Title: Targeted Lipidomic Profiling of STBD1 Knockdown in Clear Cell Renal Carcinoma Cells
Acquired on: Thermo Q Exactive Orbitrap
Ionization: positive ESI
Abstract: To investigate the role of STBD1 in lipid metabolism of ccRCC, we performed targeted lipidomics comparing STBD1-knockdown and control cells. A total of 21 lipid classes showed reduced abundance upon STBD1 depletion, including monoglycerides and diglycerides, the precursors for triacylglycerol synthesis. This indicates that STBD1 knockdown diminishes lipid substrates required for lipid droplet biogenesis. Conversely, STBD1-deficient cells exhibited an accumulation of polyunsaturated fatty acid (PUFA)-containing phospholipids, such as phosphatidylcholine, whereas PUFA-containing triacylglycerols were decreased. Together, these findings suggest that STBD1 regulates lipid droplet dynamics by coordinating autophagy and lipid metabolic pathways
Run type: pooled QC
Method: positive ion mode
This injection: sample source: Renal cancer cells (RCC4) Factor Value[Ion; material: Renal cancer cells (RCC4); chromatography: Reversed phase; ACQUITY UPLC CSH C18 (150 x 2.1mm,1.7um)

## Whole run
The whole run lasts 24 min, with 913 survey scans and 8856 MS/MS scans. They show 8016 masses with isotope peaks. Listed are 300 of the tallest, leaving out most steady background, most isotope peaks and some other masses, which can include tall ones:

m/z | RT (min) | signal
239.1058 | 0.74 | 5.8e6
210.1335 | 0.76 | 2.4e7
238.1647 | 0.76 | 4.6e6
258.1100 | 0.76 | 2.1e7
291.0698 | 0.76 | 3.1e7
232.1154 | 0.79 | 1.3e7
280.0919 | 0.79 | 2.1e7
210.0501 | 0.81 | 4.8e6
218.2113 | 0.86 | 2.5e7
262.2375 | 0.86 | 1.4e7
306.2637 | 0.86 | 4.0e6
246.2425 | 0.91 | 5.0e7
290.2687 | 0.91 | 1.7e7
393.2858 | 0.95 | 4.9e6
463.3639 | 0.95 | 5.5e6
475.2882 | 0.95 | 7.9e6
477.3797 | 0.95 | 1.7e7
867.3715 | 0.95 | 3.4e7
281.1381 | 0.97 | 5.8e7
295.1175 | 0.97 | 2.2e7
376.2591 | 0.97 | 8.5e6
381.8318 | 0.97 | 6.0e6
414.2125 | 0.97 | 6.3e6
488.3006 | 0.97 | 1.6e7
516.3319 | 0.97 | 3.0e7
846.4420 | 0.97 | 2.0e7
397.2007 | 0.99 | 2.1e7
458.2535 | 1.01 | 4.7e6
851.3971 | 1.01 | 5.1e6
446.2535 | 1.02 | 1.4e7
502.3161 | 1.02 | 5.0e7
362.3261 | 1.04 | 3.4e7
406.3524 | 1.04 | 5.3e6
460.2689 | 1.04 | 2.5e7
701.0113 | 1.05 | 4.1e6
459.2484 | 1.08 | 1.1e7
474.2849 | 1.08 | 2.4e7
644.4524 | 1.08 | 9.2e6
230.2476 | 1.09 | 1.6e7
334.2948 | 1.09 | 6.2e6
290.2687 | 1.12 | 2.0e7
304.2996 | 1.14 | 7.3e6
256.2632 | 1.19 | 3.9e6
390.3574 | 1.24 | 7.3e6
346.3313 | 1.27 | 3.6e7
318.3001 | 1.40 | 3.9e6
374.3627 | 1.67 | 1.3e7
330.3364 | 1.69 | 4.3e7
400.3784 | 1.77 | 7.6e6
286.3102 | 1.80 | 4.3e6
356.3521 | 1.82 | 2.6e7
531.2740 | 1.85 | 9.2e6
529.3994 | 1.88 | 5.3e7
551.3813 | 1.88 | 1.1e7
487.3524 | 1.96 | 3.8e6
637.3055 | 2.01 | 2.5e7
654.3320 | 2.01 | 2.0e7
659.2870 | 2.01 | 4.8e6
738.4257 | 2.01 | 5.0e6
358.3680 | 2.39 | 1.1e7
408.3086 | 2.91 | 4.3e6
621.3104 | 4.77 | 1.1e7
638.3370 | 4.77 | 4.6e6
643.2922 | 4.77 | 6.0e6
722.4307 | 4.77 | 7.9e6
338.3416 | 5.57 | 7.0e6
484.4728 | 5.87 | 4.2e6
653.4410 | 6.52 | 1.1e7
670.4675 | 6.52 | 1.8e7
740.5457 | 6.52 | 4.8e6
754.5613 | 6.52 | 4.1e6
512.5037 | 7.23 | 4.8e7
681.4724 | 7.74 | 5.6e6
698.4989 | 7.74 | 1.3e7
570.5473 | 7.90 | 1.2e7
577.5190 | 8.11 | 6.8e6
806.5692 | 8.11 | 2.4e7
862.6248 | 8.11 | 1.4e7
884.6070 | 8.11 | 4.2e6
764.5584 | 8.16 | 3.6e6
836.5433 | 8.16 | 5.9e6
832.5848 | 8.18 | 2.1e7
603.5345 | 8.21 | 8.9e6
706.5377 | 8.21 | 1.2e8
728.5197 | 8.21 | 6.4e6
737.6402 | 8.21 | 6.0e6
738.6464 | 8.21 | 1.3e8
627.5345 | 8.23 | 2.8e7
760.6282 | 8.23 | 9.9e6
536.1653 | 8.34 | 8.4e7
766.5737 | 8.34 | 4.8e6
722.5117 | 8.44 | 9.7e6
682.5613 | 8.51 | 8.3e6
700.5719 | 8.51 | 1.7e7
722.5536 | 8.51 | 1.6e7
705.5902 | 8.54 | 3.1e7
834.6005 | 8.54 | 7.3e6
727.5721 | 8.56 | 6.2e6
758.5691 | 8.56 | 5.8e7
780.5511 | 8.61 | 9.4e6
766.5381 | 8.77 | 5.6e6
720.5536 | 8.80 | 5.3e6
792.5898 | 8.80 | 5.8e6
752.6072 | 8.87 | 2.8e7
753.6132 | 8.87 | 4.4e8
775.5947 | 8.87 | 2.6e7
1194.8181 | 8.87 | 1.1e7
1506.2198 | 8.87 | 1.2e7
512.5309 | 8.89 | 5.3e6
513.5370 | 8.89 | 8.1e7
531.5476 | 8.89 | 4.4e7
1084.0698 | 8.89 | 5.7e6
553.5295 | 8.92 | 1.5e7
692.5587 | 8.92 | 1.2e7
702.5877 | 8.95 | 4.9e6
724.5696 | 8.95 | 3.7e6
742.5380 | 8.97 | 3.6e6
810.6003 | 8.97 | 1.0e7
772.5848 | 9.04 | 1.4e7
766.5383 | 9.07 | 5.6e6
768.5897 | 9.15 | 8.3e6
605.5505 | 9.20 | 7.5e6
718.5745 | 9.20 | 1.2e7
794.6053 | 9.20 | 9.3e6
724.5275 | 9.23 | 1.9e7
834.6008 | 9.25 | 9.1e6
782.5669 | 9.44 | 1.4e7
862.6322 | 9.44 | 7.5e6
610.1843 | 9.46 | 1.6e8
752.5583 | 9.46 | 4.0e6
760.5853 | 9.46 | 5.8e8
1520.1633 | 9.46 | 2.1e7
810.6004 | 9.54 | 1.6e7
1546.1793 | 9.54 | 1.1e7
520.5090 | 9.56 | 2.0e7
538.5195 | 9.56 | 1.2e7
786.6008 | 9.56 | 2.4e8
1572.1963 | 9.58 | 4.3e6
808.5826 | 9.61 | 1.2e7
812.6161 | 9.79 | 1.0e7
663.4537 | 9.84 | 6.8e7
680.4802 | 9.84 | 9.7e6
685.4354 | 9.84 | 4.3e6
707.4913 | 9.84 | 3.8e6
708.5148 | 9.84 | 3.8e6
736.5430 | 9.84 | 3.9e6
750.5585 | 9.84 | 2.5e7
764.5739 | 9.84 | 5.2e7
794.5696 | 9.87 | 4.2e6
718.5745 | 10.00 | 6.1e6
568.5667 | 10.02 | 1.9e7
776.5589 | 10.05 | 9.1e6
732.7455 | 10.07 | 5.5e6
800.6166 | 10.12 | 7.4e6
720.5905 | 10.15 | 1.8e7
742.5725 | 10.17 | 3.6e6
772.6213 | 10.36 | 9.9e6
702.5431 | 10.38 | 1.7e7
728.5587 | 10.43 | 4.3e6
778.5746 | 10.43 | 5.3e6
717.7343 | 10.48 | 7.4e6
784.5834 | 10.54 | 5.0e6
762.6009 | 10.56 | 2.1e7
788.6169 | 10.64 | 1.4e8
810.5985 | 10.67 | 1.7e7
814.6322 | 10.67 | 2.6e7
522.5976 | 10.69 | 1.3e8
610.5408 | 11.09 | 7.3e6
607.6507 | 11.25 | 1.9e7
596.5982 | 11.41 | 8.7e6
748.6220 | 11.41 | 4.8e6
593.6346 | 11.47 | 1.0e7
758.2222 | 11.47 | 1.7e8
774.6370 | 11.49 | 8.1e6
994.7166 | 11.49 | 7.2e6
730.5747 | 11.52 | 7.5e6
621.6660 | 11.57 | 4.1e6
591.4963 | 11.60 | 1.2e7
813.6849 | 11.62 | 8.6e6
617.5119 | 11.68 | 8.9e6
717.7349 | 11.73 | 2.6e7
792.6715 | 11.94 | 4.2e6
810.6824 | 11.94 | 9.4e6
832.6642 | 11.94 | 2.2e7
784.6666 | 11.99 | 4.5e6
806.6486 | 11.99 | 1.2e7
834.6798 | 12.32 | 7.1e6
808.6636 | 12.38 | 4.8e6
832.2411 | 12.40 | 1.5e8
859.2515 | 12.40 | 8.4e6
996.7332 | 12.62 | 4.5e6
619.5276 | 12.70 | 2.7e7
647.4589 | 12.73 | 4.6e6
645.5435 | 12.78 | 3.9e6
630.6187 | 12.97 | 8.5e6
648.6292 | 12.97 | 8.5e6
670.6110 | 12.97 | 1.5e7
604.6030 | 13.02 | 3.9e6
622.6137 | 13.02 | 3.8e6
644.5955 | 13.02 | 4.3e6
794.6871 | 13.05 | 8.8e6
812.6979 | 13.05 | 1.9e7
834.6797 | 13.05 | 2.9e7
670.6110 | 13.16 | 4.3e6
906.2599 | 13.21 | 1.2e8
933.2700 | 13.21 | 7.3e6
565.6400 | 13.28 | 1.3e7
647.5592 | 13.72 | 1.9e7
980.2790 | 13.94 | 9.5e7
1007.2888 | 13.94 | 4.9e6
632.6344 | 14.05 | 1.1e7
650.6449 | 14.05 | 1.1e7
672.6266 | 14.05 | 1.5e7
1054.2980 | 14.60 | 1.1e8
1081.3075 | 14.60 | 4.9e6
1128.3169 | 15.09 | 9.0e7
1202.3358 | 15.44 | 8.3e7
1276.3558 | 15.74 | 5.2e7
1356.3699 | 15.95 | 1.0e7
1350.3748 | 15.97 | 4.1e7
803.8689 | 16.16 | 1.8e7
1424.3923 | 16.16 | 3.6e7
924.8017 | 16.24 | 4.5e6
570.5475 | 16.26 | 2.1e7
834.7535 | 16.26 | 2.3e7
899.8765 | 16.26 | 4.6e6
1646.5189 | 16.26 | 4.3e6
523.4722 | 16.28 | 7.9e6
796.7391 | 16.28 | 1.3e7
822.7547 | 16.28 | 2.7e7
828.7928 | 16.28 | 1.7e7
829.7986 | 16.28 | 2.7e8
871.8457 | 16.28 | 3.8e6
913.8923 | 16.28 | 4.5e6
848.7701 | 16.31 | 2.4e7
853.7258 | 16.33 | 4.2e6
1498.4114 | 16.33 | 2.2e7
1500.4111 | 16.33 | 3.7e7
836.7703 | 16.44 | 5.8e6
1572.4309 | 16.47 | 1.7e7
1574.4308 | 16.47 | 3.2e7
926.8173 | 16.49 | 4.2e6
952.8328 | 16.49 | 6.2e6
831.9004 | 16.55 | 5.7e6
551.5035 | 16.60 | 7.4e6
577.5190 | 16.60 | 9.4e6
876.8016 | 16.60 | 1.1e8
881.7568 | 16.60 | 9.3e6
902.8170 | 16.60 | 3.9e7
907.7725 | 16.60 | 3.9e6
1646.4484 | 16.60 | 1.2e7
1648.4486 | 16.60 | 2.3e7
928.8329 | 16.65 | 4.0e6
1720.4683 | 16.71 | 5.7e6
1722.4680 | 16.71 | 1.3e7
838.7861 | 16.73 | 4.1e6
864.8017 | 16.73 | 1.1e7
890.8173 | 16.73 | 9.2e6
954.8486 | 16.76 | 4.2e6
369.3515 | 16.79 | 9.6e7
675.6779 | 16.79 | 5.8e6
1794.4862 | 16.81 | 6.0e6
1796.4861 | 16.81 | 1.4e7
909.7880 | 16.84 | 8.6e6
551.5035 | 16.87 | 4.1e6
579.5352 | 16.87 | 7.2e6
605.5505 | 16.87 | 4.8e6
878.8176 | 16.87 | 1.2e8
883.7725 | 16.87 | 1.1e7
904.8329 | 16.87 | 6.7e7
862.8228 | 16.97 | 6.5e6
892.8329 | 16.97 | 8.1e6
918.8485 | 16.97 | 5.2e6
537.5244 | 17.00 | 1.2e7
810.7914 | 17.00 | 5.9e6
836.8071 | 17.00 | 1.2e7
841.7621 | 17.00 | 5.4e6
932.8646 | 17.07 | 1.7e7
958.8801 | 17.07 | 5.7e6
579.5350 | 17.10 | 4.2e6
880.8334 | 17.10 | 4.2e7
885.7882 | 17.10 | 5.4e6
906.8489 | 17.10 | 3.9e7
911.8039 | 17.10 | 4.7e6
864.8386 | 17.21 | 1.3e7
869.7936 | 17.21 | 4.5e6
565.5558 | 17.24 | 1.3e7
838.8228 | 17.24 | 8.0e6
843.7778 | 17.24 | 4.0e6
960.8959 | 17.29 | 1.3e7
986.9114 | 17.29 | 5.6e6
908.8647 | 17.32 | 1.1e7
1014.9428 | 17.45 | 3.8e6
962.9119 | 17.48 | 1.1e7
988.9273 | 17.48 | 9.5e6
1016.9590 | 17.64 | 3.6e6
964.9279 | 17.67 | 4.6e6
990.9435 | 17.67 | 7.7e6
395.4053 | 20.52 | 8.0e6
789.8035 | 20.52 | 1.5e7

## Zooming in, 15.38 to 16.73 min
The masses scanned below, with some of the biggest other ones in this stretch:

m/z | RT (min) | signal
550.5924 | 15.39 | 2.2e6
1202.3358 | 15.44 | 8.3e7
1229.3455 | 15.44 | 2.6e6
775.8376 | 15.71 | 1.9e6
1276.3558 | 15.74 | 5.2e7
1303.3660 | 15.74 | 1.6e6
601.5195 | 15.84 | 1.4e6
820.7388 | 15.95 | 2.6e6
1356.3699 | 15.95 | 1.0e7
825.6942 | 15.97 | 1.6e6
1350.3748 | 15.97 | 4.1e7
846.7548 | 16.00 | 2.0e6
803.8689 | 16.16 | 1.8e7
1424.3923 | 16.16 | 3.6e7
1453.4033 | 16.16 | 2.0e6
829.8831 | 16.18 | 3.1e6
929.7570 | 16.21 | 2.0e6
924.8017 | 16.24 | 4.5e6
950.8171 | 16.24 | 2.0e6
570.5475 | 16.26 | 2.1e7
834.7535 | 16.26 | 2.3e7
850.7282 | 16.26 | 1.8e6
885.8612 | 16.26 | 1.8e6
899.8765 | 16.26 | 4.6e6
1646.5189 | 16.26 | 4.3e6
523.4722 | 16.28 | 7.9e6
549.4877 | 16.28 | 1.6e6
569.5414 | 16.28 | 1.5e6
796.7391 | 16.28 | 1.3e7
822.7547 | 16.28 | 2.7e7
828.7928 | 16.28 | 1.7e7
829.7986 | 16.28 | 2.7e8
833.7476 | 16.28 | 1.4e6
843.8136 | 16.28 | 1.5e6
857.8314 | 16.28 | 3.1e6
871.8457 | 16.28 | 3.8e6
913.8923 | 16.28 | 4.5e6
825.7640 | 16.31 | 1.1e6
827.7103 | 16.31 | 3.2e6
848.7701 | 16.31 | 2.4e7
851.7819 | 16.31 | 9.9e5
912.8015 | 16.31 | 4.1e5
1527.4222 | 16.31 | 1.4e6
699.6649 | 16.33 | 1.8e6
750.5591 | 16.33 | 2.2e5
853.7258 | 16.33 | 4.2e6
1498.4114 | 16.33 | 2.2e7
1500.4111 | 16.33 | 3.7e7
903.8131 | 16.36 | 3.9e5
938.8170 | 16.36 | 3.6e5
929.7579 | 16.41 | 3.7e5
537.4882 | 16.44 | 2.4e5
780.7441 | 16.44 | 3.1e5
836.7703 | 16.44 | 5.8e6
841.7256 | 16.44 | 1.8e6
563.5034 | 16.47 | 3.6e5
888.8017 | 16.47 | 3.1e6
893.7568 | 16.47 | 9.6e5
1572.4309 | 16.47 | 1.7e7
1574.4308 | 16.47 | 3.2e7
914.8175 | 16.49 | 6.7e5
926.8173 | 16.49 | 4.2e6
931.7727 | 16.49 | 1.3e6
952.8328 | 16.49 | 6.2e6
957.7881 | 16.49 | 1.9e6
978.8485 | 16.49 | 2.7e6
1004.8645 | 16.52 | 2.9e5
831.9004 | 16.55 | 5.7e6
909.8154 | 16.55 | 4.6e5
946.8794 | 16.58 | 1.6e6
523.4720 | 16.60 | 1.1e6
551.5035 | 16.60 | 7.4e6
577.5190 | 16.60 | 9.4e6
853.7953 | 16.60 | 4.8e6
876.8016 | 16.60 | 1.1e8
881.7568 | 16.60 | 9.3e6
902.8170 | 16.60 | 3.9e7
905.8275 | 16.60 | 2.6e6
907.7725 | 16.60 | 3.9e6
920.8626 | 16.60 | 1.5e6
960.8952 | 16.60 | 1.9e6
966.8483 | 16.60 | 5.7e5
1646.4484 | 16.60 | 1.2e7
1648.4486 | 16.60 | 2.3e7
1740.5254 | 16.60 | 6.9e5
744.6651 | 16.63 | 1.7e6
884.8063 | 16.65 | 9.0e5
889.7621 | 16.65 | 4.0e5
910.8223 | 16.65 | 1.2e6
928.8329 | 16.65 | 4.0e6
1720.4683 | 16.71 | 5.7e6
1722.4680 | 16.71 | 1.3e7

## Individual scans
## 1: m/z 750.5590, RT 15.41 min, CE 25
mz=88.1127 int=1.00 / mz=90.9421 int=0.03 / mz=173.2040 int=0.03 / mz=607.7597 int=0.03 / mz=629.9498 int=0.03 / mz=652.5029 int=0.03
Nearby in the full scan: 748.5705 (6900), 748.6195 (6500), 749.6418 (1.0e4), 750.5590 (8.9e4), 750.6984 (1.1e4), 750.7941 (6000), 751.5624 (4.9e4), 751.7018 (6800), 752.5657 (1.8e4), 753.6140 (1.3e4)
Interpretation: By mass alone: 88.1127 C5H14N+. Formula candidates: C47H77NO4P+ 0.26. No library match.

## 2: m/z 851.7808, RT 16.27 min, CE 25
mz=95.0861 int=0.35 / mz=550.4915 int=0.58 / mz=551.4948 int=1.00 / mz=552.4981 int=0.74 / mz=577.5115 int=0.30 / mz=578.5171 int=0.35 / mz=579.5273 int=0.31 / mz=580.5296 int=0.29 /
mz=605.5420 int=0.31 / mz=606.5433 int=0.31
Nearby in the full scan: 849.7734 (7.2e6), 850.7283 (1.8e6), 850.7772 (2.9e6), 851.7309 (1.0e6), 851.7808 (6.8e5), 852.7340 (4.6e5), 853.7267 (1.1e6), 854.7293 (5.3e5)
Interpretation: The ion is C52H103N2O6+. This ion alone may not settle the call.
Assigned peaks:
- m/z 605.5420 C38H71NO4+•
- m/z 578.5171 C36H68NO4+
- m/z 95.0861 C7H11+

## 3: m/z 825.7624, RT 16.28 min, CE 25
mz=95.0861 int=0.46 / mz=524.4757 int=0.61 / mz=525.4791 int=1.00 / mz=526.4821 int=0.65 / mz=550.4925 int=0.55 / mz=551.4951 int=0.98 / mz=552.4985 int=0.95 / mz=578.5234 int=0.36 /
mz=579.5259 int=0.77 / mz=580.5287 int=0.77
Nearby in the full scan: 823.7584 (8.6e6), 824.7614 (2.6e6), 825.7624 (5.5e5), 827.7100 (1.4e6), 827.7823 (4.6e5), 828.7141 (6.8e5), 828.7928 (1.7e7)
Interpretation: By mass alone: 95.0861 C7H11+. Formula: undetermined. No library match.

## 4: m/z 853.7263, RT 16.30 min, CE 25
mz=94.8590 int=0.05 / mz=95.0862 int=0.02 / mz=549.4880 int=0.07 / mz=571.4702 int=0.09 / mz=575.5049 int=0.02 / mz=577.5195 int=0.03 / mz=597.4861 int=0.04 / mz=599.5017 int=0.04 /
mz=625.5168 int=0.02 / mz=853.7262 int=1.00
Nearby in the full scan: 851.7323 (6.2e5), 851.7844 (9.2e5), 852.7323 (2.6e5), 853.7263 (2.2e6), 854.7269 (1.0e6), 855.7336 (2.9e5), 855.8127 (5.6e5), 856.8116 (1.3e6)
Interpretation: The ion is C53H98NaO6+. Class: Glycerolipids.
Assigned peaks:
- m/z 853.7262 precursor
- m/z 599.5017 C37H68NaO4+
- m/z 597.4861 C37H66NaO4+
- m/z 577.5195 C35H70NaO4+
- m/z 549.4880 C33H66NaO4+
- m/z 95.0862 C7H11+

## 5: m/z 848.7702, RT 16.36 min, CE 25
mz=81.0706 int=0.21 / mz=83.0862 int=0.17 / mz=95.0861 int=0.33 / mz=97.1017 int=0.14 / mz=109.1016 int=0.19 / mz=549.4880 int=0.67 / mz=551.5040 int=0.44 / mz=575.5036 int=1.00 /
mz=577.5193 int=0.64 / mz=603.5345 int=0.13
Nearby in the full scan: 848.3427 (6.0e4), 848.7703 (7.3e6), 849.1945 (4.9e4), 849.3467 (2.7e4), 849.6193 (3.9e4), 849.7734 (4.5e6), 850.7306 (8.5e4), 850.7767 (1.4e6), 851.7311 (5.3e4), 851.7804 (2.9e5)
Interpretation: triacylglycerol; TG 50:2; C53H98O6; [M+NH4]+.
Assigned peaks:
- m/z 109.1016 C8H13+
- m/z 97.1017 C7H13+
- m/z 95.0861 C7H11+
- m/z 83.0862 C6H11+
- m/z 81.0706 C6H9+

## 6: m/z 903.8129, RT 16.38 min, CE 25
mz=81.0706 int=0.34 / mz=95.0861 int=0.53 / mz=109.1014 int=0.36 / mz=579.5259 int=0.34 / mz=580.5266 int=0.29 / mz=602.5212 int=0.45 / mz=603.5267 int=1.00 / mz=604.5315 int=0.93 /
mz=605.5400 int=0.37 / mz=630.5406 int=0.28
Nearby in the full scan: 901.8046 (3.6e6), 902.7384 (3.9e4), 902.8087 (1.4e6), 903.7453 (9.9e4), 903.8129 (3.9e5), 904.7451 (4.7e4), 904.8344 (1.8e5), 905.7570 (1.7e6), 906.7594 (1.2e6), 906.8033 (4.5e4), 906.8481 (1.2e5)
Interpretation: The ion is C56H107N2O6+. This ion alone may not settle the call.
Assigned peaks:
- m/z 605.5400 C38H71NO4+•
- m/z 604.5315 C38H70NO4+
- m/z 603.5267 C38H69NO4+•
- m/z 109.1014 C8H13+
- m/z 95.0861 C7H11+
- m/z 81.0706 C6H9+

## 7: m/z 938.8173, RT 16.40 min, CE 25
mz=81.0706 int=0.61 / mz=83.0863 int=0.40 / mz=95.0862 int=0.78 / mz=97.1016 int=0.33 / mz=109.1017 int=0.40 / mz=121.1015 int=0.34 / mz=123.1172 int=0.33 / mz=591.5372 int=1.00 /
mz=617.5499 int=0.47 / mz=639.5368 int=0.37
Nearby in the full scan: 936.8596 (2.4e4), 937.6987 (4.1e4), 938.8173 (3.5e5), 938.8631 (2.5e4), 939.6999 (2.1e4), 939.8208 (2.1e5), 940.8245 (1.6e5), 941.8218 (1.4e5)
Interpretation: Likely formula C60H104O6 ([M+NH4]+, ion C60H108NO6+). Class: Glycerolipids.
Assigned peaks:
- m/z 639.5368 C42H71O4+
- m/z 591.5372 C38H71O4+
- m/z 123.1172 C9H15+
- m/z 121.1015 C9H13+
- m/z 109.1017 C8H13+
- m/z 97.1016 C7H13+
- m/z 95.0862 C7H11+
- m/z 83.0863 C6H11+
- m/z 81.0706 C6H9+

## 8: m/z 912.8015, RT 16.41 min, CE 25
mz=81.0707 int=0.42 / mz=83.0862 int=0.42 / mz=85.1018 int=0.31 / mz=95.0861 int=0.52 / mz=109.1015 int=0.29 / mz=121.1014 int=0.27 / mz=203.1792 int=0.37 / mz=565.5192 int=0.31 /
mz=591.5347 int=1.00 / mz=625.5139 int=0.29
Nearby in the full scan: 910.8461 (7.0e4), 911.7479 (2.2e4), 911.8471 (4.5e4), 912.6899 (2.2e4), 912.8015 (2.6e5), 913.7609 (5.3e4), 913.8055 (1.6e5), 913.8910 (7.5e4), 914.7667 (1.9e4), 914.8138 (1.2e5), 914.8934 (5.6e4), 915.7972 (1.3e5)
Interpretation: The ion is C58H106NO6+. Class: Glycerolipids.
Assigned peaks:
- m/z 121.1014 C9H13+
- m/z 109.1015 C8H13+
- m/z 95.0861 C7H11+
- m/z 85.1018 C6H13+
- m/z 83.0862 C6H11+
- m/z 81.0707 C6H9+

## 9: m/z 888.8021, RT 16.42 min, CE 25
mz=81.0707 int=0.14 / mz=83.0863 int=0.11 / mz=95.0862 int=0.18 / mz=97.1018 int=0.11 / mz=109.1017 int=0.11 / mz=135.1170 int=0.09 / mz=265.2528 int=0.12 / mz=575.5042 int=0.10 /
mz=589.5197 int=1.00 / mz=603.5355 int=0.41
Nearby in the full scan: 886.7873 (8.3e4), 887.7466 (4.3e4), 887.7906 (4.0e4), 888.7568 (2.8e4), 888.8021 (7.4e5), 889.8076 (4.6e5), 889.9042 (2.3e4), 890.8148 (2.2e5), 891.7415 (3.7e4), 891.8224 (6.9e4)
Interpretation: triacylglycerol; TG 53:3; C56H102O6; [M+NH4]+.
Assigned peaks:
- m/z 603.5355 C39H71O4+
- m/z 575.5042 C37H67O4+
- m/z 265.2528 C18H33O+
- m/z 135.1170 C10H15+
- m/z 109.1017 C8H13+
- m/z 97.1018 C7H13+
- m/z 95.0862 C7H11+
- m/z 83.0863 C6H11+
- m/z 81.0707 C6H9+

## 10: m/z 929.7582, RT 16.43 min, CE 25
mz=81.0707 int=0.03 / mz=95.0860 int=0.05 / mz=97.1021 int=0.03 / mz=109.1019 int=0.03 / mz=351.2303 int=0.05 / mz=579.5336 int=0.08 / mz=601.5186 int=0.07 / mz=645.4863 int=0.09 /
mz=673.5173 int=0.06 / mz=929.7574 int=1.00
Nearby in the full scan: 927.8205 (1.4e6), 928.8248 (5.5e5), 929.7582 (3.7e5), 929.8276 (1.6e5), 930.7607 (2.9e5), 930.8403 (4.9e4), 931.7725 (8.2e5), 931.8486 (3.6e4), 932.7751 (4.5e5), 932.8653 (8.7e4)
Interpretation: Likely formula C59H102O6 ([M+Na]+, ion C59H102NaO6+). Class: Glycerolipids.
Assigned peaks:
- m/z 929.7574 precursor
- m/z 645.4863 C41H66NaO4+
- m/z 601.5186 C37H70NaO4+
- m/z 579.5336 C35H72NaO4+
- m/z 351.2303 C22H32NaO2+
- m/z 109.1019 C8H13+
- m/z 97.1021 C7H13+
- m/z 95.0860 C7H11+
- m/z 81.0707 C6H9+

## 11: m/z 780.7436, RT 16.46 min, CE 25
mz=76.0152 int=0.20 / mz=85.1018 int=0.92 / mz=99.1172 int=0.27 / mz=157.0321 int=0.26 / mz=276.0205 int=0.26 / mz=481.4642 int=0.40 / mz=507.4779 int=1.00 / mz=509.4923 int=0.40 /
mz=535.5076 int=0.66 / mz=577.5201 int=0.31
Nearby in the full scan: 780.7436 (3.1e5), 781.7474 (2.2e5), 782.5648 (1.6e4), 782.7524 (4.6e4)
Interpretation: Tentative composition C49H98NO5+.
Assigned peaks:
- m/z 507.4779 C33H63O3+
- m/z 481.4642 C31H61O3+
- m/z 99.1172 C7H15+
- m/z 85.1018 C6H13+

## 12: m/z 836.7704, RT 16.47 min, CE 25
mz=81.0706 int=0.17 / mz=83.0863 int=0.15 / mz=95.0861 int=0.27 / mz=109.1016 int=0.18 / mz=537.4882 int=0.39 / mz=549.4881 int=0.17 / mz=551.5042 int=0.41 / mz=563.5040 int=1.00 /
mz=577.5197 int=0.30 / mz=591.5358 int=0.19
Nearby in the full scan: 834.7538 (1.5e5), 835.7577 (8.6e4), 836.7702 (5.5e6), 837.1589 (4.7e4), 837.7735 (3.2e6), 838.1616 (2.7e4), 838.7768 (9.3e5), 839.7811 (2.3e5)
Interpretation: [M+NH4]+ of TG 49:1, C52H98O6 (rule-based lipid annotation).
Assigned peaks:
- m/z 591.5358 C38H71O4+
- m/z 551.5042 C35H67O4+
- m/z 109.1016 C8H13+
- m/z 95.0861 C7H11+
- m/z 83.0863 C6H11+
- m/z 81.0706 C6H9+

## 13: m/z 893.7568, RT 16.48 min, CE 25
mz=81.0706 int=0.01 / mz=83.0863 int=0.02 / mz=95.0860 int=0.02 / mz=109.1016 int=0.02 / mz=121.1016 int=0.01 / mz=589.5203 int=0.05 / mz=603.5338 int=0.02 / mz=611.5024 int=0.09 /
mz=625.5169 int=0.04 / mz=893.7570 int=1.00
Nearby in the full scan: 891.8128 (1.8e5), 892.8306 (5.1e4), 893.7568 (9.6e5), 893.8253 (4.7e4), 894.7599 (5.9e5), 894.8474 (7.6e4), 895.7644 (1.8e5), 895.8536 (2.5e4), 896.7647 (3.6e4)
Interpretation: Comes out with scan 9, and the two masses fit one molecule, C56H102O6, as [M+NH4]+ there and [M+Na]+ here. The ion is then C56H102NaO6+.
Assigned peaks:
- m/z 893.7570 precursor
- m/z 611.5024 C38H68NaO4+
- m/z 603.5338 C37H72NaO4+
- m/z 121.1016 C9H13+
- m/z 109.1016 C8H13+
- m/z 95.0860 C7H11+
- m/z 83.0863 C6H11+
- m/z 81.0706 C6H9+

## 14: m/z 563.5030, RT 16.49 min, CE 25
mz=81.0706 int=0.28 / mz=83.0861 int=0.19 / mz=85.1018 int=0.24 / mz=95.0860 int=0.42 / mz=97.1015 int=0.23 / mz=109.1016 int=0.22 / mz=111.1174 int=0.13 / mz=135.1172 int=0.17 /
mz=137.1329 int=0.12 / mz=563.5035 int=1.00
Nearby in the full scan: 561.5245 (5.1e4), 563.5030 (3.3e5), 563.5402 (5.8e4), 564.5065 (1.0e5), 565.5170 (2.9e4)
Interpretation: The ion is C36H67O4+. Class: Glycerolipids.
Assigned peaks:
- m/z 563.5035 precursor
- m/z 137.1329 C10H17+
- m/z 135.1172 C10H15+
- m/z 111.1174 C8H15+
- m/z 109.1016 C8H13+
- m/z 97.1015 C7H13+
- m/z 95.0860 C7H11+
- m/z 85.1018 C6H13+
- m/z 83.0861 C6H11+
- m/z 81.0706 C6H9+

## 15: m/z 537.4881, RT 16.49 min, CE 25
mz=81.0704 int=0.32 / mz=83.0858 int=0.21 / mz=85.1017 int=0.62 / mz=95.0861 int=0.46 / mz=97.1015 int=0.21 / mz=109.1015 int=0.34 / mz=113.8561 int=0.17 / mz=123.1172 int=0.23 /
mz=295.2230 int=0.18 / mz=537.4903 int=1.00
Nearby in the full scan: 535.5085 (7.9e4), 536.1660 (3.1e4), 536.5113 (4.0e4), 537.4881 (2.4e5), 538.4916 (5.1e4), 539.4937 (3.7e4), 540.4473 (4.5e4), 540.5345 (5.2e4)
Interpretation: Formula candidates: C34H65O4+ 0.77. If C34H65O4+: fragments: 123.1172 C9H15+, 109.1015 C8H13+, 97.1015 C7H13+, 95.0861 C7H11+, 85.1017 C6H13+, 83.0858 C6H11+, 81.0704 C6H9+. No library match.

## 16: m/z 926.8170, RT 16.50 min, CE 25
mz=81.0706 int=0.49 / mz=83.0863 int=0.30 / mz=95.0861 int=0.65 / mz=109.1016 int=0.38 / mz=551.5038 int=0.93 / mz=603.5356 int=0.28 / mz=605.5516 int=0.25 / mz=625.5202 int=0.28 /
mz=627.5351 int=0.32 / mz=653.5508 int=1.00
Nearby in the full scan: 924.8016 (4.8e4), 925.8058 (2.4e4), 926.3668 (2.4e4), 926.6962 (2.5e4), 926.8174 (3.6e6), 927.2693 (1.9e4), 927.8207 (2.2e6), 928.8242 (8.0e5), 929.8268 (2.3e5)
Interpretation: Level 3: TG 56:5 | C59H104O6 | [M+NH4]+. Only the total of carbons and double bonds is known.
Assigned peaks:
- m/z 625.5202 C41H69O4+
- m/z 605.5516 C39H73O4+
- m/z 603.5356 C39H71O4+
- m/z 109.1016 C8H13+
- m/z 95.0861 C7H11+
- m/z 83.0863 C6H11+
- m/z 81.0706 C6H9+

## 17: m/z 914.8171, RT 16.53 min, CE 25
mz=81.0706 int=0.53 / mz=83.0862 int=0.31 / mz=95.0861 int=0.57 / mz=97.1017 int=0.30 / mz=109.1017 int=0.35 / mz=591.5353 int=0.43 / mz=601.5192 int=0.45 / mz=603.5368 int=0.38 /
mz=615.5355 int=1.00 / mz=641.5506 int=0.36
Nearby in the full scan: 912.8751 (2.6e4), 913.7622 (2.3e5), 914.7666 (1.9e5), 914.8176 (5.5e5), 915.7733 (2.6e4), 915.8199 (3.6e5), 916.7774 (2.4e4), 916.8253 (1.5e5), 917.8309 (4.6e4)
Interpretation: Level 3: TG 55:4 | C58H104O6 | [M+NH4]+.
Assigned peaks:
- m/z 615.5355 C40H71O4+
- m/z 603.5368 C39H71O4+
- m/z 109.1017 C8H13+
- m/z 97.1017 C7H13+
- m/z 95.0861 C7H11+
- m/z 83.0862 C6H11+
- m/z 81.0706 C6H9+

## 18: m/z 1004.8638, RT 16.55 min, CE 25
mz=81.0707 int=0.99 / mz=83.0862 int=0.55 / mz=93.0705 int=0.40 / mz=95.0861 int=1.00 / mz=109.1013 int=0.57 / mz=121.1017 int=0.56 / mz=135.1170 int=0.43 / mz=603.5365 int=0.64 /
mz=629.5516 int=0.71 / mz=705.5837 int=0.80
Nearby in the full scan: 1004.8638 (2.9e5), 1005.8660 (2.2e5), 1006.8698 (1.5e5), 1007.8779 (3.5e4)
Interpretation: [M+NH4]+ of TG 62:8, C65H110O6 (rule-based lipid annotation).
Assigned peaks:
- m/z 705.5837 C47H77O4+
- m/z 629.5516 C41H73O4+
- m/z 603.5365 C39H71O4+
- m/z 135.1170 C10H15+
- m/z 121.1017 C9H13+
- m/z 109.1013 C8H13+
- m/z 95.0861 C7H11+
- m/z 93.0705 C7H9+
- m/z 83.0862 C6H11+
- m/z 81.0707 C6H9+

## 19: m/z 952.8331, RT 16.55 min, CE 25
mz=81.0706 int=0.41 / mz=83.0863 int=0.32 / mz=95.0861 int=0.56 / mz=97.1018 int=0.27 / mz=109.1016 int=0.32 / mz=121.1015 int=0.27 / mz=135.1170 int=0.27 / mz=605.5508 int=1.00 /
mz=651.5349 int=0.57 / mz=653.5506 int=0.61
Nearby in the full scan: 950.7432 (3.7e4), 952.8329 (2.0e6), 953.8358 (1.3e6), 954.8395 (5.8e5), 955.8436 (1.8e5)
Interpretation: Lipid: TG 58:6 (C61H106O6, [M+NH4]+). Only the total of carbons and double bonds is known.
Assigned peaks:
- m/z 135.1170 C10H15+
- m/z 121.1015 C9H13+
- m/z 109.1016 C8H13+
- m/z 97.1018 C7H13+
- m/z 95.0861 C7H11+
- m/z 83.0863 C6H11+
- m/z 81.0706 C6H9+

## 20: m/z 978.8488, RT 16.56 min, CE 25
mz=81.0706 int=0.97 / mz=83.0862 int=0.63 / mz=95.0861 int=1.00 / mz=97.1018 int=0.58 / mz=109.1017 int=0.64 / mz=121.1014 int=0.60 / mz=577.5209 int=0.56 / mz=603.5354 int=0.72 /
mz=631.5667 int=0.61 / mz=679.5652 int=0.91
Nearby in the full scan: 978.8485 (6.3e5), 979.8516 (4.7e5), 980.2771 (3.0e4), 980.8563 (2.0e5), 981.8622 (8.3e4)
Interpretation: triacylglycerol; TG 60:7; C63H108O6; [M+NH4]+. Sum composition; the individual chains are not resolved.
Assigned peaks:
- m/z 631.5667 C41H75O4+
- m/z 603.5354 C39H71O4+
- m/z 577.5209 C37H69O4+
- m/z 121.1014 C9H13+
- m/z 109.1017 C8H13+
- m/z 97.1018 C7H13+
- m/z 95.0861 C7H11+
- m/z 83.0862 C6H11+
- m/z 81.0706 C6H9+

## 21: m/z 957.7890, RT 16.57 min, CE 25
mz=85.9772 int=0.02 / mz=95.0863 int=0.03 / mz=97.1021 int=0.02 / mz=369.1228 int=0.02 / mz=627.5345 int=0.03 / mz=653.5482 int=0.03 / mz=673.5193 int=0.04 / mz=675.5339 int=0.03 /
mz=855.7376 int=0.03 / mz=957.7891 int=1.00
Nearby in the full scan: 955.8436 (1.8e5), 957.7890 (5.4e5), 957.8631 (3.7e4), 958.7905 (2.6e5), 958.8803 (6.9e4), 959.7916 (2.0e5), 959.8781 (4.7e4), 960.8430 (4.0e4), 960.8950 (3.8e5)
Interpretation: Appears at about the same time as scan 19, and together they fit one molecule, C61H106O6, as [M+NH4]+ there and [M+Na]+ here. The ion is then C61H106NaO6+.
Assigned peaks:
- m/z 957.7891 precursor
- m/z 675.5339 C43H72NaO4+
- m/z 673.5193 C43H70NaO4+
- m/z 627.5345 C39H72NaO4+
- m/z 97.1021 C7H13+
- m/z 95.0863 C7H11+

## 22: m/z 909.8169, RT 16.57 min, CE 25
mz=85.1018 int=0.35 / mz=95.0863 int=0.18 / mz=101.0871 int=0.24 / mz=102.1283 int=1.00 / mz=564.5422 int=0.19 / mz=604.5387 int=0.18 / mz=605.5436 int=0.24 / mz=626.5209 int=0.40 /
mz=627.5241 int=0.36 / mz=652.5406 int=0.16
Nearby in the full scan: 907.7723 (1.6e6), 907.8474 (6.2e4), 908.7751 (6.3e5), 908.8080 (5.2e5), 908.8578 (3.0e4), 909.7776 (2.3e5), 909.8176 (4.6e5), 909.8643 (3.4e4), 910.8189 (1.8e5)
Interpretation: By mass alone: 102.1283 C6H16N+, 95.0863 C7H11+, 85.1018 C6H13+. Formula: undetermined. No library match.

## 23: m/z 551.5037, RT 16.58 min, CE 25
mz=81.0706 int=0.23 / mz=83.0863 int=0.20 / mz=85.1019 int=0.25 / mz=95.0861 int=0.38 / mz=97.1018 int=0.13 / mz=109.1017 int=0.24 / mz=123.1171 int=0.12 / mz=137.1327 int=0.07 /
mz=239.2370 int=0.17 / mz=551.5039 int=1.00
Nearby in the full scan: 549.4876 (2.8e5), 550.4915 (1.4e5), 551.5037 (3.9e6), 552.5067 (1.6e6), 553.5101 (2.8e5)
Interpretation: Tentative composition C35H67O4+.
Assigned peaks:
- m/z 551.5039 precursor
- m/z 137.1327 C10H17+
- m/z 123.1171 C9H15+
- m/z 109.1017 C8H13+
- m/z 97.1018 C7H13+
- m/z 95.0861 C7H11+
- m/z 85.1019 C6H13+
- m/z 83.0863 C6H11+
- m/z 81.0706 C6H9+

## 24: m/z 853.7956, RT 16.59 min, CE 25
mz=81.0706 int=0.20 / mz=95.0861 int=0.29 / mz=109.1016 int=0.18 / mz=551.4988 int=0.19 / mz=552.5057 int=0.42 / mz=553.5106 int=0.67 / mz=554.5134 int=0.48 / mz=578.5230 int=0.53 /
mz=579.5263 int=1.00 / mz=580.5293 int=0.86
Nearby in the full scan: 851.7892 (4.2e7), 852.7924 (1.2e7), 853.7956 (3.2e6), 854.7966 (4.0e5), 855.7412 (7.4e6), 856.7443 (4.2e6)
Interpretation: The ion is C52H105N2O6+. This ion alone may not settle the call.
Assigned peaks:
- m/z 109.1016 C8H13+
- m/z 95.0861 C7H11+
- m/z 81.0706 C6H9+

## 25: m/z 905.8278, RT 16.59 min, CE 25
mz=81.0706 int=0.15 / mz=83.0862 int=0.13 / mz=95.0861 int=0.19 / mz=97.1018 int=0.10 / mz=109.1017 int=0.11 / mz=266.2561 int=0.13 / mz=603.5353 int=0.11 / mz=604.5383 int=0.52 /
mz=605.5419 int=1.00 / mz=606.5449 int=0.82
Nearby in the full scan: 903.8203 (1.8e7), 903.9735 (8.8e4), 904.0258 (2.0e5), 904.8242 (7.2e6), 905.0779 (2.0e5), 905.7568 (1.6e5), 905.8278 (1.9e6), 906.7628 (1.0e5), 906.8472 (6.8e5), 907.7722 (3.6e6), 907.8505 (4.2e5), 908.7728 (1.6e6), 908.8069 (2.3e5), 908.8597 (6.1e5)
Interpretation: Tentative composition C56H109N2O6+. This ion alone may not settle the call.
Assigned peaks:
- m/z 605.5419 C38H71NO4+•
- m/z 603.5353 C34H71N2O6+
- m/z 109.1017 C8H13+
- m/z 97.1018 C7H13+
- m/z 95.0861 C7H11+
- m/z 83.0862 C6H11+
- m/z 81.0706 C6H9+

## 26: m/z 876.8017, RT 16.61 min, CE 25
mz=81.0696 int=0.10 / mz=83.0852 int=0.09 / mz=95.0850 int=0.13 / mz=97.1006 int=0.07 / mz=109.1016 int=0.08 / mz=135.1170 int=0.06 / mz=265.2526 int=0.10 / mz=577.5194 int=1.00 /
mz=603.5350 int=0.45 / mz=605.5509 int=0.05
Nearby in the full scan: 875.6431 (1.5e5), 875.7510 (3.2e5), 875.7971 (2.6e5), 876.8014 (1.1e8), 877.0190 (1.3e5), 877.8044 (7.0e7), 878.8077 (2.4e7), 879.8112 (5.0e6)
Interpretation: Level 3: TG 52:2 | C55H102O6 | [M+NH4]+. Only the total of carbons and double bonds is known.
Assigned peaks:
- m/z 135.1170 C10H15+
- m/z 109.1016 C8H13+
- m/z 97.1006 C7H13+
- m/z 95.0850 C7H11+
- m/z 83.0852 C6H11+
- m/z 81.0696 C6H9+

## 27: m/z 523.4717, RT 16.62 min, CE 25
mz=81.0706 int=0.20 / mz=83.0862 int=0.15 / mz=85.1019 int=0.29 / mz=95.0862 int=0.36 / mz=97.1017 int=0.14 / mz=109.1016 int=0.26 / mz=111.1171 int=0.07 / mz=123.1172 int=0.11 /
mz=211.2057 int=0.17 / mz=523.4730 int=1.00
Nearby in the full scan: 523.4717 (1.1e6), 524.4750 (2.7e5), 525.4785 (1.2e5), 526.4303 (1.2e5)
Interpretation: Tentative composition C33H63O4+.
Assigned peaks:
- m/z 523.4730 precursor
- m/z 211.2057 C14H27O+
- m/z 123.1172 C9H15+
- m/z 111.1171 C8H15+
- m/z 109.1016 C8H13+
- m/z 97.1017 C7H13+
- m/z 95.0862 C7H11+
- m/z 85.1019 C6H13+
- m/z 83.0862 C6H11+
- m/z 81.0706 C6H9+

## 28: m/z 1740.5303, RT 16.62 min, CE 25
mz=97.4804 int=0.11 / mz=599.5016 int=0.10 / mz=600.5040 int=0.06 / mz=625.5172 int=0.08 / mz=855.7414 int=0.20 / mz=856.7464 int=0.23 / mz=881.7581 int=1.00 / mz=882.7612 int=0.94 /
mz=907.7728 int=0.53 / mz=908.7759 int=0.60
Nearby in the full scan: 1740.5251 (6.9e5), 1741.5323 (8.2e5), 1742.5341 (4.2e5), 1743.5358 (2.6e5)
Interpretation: Appears at about the same time as scan 26, and the two masses fit one molecule, C55H102O6, as [M+NH4]+ there and [2M+Na]+ here. So this ion is probably C110H204NaO12+.

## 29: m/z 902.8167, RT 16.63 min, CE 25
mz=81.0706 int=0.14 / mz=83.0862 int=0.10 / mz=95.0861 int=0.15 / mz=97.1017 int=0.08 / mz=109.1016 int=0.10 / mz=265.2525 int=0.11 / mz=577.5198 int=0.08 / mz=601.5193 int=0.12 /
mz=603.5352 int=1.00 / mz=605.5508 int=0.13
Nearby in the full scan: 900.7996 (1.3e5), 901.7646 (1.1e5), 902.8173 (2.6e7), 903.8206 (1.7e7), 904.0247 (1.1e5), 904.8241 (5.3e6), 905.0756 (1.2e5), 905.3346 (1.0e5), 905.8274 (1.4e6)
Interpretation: Lipid: TG 54:3 (C57H104O6, [M+NH4]+). Sum composition; the individual chains are not resolved.
Assigned peaks:
- m/z 577.5198 C37H69O4+
- m/z 109.1016 C8H13+
- m/z 97.1017 C7H13+
- m/z 95.0861 C7H11+
- m/z 83.0862 C6H11+
- m/z 81.0706 C6H9+

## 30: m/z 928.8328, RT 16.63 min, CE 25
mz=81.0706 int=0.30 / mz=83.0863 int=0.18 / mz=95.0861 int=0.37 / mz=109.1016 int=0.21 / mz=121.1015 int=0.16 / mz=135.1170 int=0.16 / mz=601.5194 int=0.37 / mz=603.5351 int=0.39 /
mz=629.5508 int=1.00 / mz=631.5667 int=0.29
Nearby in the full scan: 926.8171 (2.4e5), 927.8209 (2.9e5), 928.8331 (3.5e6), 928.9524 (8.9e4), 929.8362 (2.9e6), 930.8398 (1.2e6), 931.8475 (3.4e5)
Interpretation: triacylglycerol; TG 56:4; C59H106O6; [M+NH4]+. Sum composition; the individual chains are not resolved.
Assigned peaks:
- m/z 631.5667 C41H75O4+
- m/z 135.1170 C10H15+
- m/z 121.1015 C9H13+
- m/z 109.1016 C8H13+
- m/z 95.0861 C7H11+
- m/z 83.0863 C6H11+
- m/z 81.0706 C6H9+

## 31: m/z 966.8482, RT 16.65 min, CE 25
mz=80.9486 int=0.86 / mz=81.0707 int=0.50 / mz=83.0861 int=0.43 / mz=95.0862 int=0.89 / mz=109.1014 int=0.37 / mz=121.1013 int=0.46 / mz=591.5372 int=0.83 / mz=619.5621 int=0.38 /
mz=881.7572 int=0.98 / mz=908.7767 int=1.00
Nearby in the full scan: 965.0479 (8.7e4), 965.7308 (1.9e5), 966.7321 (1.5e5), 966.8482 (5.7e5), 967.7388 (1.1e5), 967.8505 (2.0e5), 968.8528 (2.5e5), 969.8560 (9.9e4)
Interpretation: The ion is C62H112NO6+. Class: Glycerolipids.
Assigned peaks:
- m/z 908.7767 C58H102NO6+ loss of C4H10
- m/z 591.5372 C38H71O4+
- m/z 121.1013 C9H13+
- m/z 109.1014 C8H13+
- m/z 95.0862 C7H11+
- m/z 83.0861 C6H11+
- m/z 81.0707 C6H9+

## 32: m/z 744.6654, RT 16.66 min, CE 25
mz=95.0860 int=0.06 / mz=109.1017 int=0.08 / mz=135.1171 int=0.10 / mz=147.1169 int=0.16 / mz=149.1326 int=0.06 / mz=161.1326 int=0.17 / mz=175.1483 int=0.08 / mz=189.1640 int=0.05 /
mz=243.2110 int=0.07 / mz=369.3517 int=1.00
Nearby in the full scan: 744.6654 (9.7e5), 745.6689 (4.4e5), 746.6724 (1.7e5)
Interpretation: Fragments are those of a cholesteryl ester. Mass fits CE 24:5, C51H82O2, as [M+NH4]+. The chain is known only by its carbons and double bonds.
Assigned peaks:
- m/z 243.2110 C18H27+
- m/z 189.1640 C14H21+
- m/z 175.1483 C13H19+
- m/z 161.1326 C12H17+
- m/z 149.1326 C11H17+
- m/z 147.1169 C11H15+
- m/z 135.1171 C10H15+
- m/z 109.1017 C8H13+
- m/z 95.0860 C7H11+

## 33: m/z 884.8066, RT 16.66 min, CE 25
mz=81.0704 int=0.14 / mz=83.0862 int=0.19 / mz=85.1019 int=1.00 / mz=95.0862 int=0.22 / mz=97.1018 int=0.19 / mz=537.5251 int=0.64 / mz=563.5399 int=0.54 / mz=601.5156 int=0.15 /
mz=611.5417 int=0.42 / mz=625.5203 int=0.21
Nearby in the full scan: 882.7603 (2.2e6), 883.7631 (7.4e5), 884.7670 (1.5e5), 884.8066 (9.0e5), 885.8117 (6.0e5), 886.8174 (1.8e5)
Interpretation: Tentative composition C57H106NO5+.
Assigned peaks:
- m/z 611.5417 C41H71O3+
- m/z 537.5251 C35H69O3+
- m/z 97.1018 C7H13+
- m/z 95.0862 C7H11+
- m/z 85.1019 C6H13+
- m/z 83.0862 C6H11+
- m/z 81.0704 C6H9+

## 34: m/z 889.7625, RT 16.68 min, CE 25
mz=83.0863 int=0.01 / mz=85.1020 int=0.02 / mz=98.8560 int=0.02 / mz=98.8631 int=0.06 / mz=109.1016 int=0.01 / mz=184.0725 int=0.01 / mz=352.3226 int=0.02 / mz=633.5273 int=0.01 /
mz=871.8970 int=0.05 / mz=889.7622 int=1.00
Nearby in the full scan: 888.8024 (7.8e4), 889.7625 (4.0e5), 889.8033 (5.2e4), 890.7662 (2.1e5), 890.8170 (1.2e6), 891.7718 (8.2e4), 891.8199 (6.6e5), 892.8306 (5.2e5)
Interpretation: The ion is C57H102NaO5+. This ion alone may not settle the call.

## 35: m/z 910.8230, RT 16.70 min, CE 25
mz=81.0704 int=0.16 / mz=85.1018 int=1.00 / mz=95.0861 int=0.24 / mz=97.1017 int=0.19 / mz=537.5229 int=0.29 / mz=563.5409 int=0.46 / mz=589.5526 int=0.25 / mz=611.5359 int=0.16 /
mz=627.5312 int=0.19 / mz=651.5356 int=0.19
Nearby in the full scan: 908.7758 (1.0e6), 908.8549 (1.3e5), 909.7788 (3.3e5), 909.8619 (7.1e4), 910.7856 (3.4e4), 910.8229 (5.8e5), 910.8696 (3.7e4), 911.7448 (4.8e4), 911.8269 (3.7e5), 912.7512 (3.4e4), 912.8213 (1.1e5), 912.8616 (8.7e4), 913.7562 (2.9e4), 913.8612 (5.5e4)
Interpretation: Likely formula C59H104O5 ([M+NH4]+, ion C59H108NO5+). Class: Glycerolipids.
Assigned peaks:
- m/z 563.5409 C37H71O3+
- m/z 97.1017 C7H13+
- m/z 95.0861 C7H11+
- m/z 85.1018 C6H13+
- m/z 81.0704 C6H9+

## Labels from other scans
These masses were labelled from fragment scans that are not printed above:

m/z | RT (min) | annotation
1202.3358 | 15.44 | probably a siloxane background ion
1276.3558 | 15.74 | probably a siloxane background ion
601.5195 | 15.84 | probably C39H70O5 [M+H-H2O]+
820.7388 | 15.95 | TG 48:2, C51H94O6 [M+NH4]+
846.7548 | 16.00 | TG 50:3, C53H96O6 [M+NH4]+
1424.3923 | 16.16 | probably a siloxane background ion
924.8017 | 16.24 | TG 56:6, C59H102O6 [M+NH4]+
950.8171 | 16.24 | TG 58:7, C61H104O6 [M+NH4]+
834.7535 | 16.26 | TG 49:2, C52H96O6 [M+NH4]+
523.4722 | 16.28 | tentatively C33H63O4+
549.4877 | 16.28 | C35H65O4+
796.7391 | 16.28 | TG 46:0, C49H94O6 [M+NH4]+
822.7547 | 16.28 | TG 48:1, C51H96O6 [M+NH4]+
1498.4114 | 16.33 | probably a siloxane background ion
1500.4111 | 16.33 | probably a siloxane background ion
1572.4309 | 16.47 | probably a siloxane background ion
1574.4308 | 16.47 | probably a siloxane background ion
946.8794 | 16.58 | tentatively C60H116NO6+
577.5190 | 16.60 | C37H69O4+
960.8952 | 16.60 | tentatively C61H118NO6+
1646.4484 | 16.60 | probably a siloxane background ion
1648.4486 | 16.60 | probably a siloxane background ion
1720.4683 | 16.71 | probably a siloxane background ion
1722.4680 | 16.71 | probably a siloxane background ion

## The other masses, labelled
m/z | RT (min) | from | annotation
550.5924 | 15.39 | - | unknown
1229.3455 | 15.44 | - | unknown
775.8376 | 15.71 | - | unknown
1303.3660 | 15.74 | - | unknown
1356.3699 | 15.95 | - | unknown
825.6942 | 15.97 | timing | probably [M+Na]+ of the molecule that gives 820.7388 (TG 48:2)
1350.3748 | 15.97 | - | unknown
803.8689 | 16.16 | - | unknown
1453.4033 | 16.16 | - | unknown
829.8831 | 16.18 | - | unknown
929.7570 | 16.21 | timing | probably [M+Na]+ of the molecule that gives 924.8017 (TG 56:6)
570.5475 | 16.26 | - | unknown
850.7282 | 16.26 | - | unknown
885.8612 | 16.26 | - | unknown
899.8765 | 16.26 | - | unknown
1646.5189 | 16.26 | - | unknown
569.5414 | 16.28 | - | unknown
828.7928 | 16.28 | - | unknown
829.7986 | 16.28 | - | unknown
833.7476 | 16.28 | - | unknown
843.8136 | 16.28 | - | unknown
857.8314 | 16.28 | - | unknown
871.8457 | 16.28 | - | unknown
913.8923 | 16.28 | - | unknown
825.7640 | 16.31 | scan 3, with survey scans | probably an isotope peak of 822.7547
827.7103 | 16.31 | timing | probably [M+Na]+ of the molecule that gives 822.7547 (TG 48:1)
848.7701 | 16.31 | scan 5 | TG 50:2, C53H98O6 [M+NH4]+
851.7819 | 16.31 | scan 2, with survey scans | probably an isotope peak of 848.7701, and not the ion that its scan alone suggests
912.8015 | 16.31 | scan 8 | C58H106NO6+
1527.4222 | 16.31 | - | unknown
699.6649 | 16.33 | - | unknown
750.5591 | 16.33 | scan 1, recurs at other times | unknown (perhaps background, or a peak's tail)
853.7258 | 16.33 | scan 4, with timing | probably [M+Na]+ of the molecule that gives 848.7701 (TG 50:2)
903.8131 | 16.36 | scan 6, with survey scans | probably an isotope peak of 900.8016, and not the ion that its scan alone suggests
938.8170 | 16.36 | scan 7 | probably C60H104O6 [M+NH4]+
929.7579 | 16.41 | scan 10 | probably C59H102O6 [M+Na]+
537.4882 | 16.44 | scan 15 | unknown
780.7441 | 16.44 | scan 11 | tentatively C49H98NO5+
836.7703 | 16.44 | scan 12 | TG 49:1, C52H98O6 [M+NH4]+
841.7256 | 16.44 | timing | probably [M+Na]+ of the molecule that gives 836.7703 (TG 49:1)
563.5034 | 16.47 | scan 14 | C36H67O4+
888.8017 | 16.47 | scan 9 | TG 53:3, C56H102O6 [M+NH4]+
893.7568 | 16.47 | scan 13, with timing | probably [M+Na]+ of the molecule that gives 888.8017 (TG 53:3)
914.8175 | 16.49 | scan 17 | TG 55:4, C58H104O6 [M+NH4]+
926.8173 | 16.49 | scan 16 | TG 56:5, C59H104O6 [M+NH4]+
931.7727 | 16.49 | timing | probably [M+Na]+ of the molecule that gives 926.8173 (TG 56:5)
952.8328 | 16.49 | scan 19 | TG 58:6, C61H106O6 [M+NH4]+
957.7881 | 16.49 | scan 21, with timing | probably [M+Na]+ of the molecule that gives 952.8328 (TG 58:6)
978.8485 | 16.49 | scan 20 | TG 60:7, C63H108O6 [M+NH4]+
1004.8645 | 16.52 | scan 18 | TG 62:8, C65H110O6 [M+NH4]+
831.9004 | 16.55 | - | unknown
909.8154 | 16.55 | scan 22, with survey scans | probably an isotope peak of 908.8076
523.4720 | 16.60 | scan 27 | tentatively C33H63O4+
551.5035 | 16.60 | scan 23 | tentatively C35H67O4+
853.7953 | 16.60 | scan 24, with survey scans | probably an isotope peak of 850.7859, and not the ion that its scan alone suggests
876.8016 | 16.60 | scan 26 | TG 52:2, C55H102O6 [M+NH4]+
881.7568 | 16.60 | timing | probably [M+Na]+ of the molecule that gives 876.8016 (TG 52:2)
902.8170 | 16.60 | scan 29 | TG 54:3, C57H104O6 [M+NH4]+
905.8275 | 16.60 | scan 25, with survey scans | probably an isotope peak of 902.8170, and not the ion that its scan alone suggests
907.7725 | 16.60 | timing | probably [M+Na]+ of the molecule that gives 902.8170 (TG 54:3)
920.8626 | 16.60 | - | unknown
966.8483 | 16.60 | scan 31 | C62H112NO6+
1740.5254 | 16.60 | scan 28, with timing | probably [2M+Na]+ of the molecule that gives 876.8016 (TG 52:2)
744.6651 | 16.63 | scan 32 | CE 24:5, C51H82O2 [M+NH4]+
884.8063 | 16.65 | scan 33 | tentatively C57H106NO5+
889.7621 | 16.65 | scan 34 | probably C57H102NaO5+
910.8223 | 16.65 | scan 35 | probably C59H104O5 [M+NH4]+
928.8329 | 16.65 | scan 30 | TG 56:4, C59H106O6 [M+NH4]+

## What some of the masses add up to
- At 15.95 min, 2 masses probably come from one molecule, TG 48:2 (C51H94O6): 820.7388 [M+NH4]+ and 825.6942 [M+Na]+.
- At 16.24 min, 2 masses probably come from one molecule, TG 56:6 (C59H102O6): 924.8017 [M+NH4]+ and 929.7570 [M+Na]+.
- At 16.28 min, 2 masses probably come from one molecule, TG 48:1 (C51H96O6): 822.7547 [M+NH4]+ and 827.7103 [M+Na]+.
- At 16.31 min, 2 masses probably come from one molecule, TG 50:2 (C53H98O6): 848.7701 [M+NH4]+ and 853.7258 [M+Na]+.
- At 16.44 min, 2 masses probably come from one molecule, TG 49:1 (C52H98O6): 836.7703 [M+NH4]+ and 841.7256 [M+Na]+.
- At 16.47 min, 2 masses probably come from one molecule, TG 53:3 (C56H102O6): 888.8017 [M+NH4]+ and 893.7568 [M+Na]+.
- At 16.49 min, 2 masses probably come from one molecule, TG 58:6 (C61H106O6): 952.8328 [M+NH4]+ and 957.7881 [M+Na]+.
- At 16.49 min, 2 masses probably come from one molecule, TG 56:5 (C59H104O6): 926.8173 [M+NH4]+ and 931.7727 [M+Na]+.
- At 16.60 min, 3 masses probably come from one molecule, TG 52:2 (C55H102O6): 876.8016 [M+NH4]+, 881.7568 [M+Na]+ and 1740.5254 [2M+Na]+.
- At 16.60 min, 2 masses probably come from one molecule, TG 54:3 (C57H104O6): 902.8170 [M+NH4]+ and 907.7725 [M+Na]+.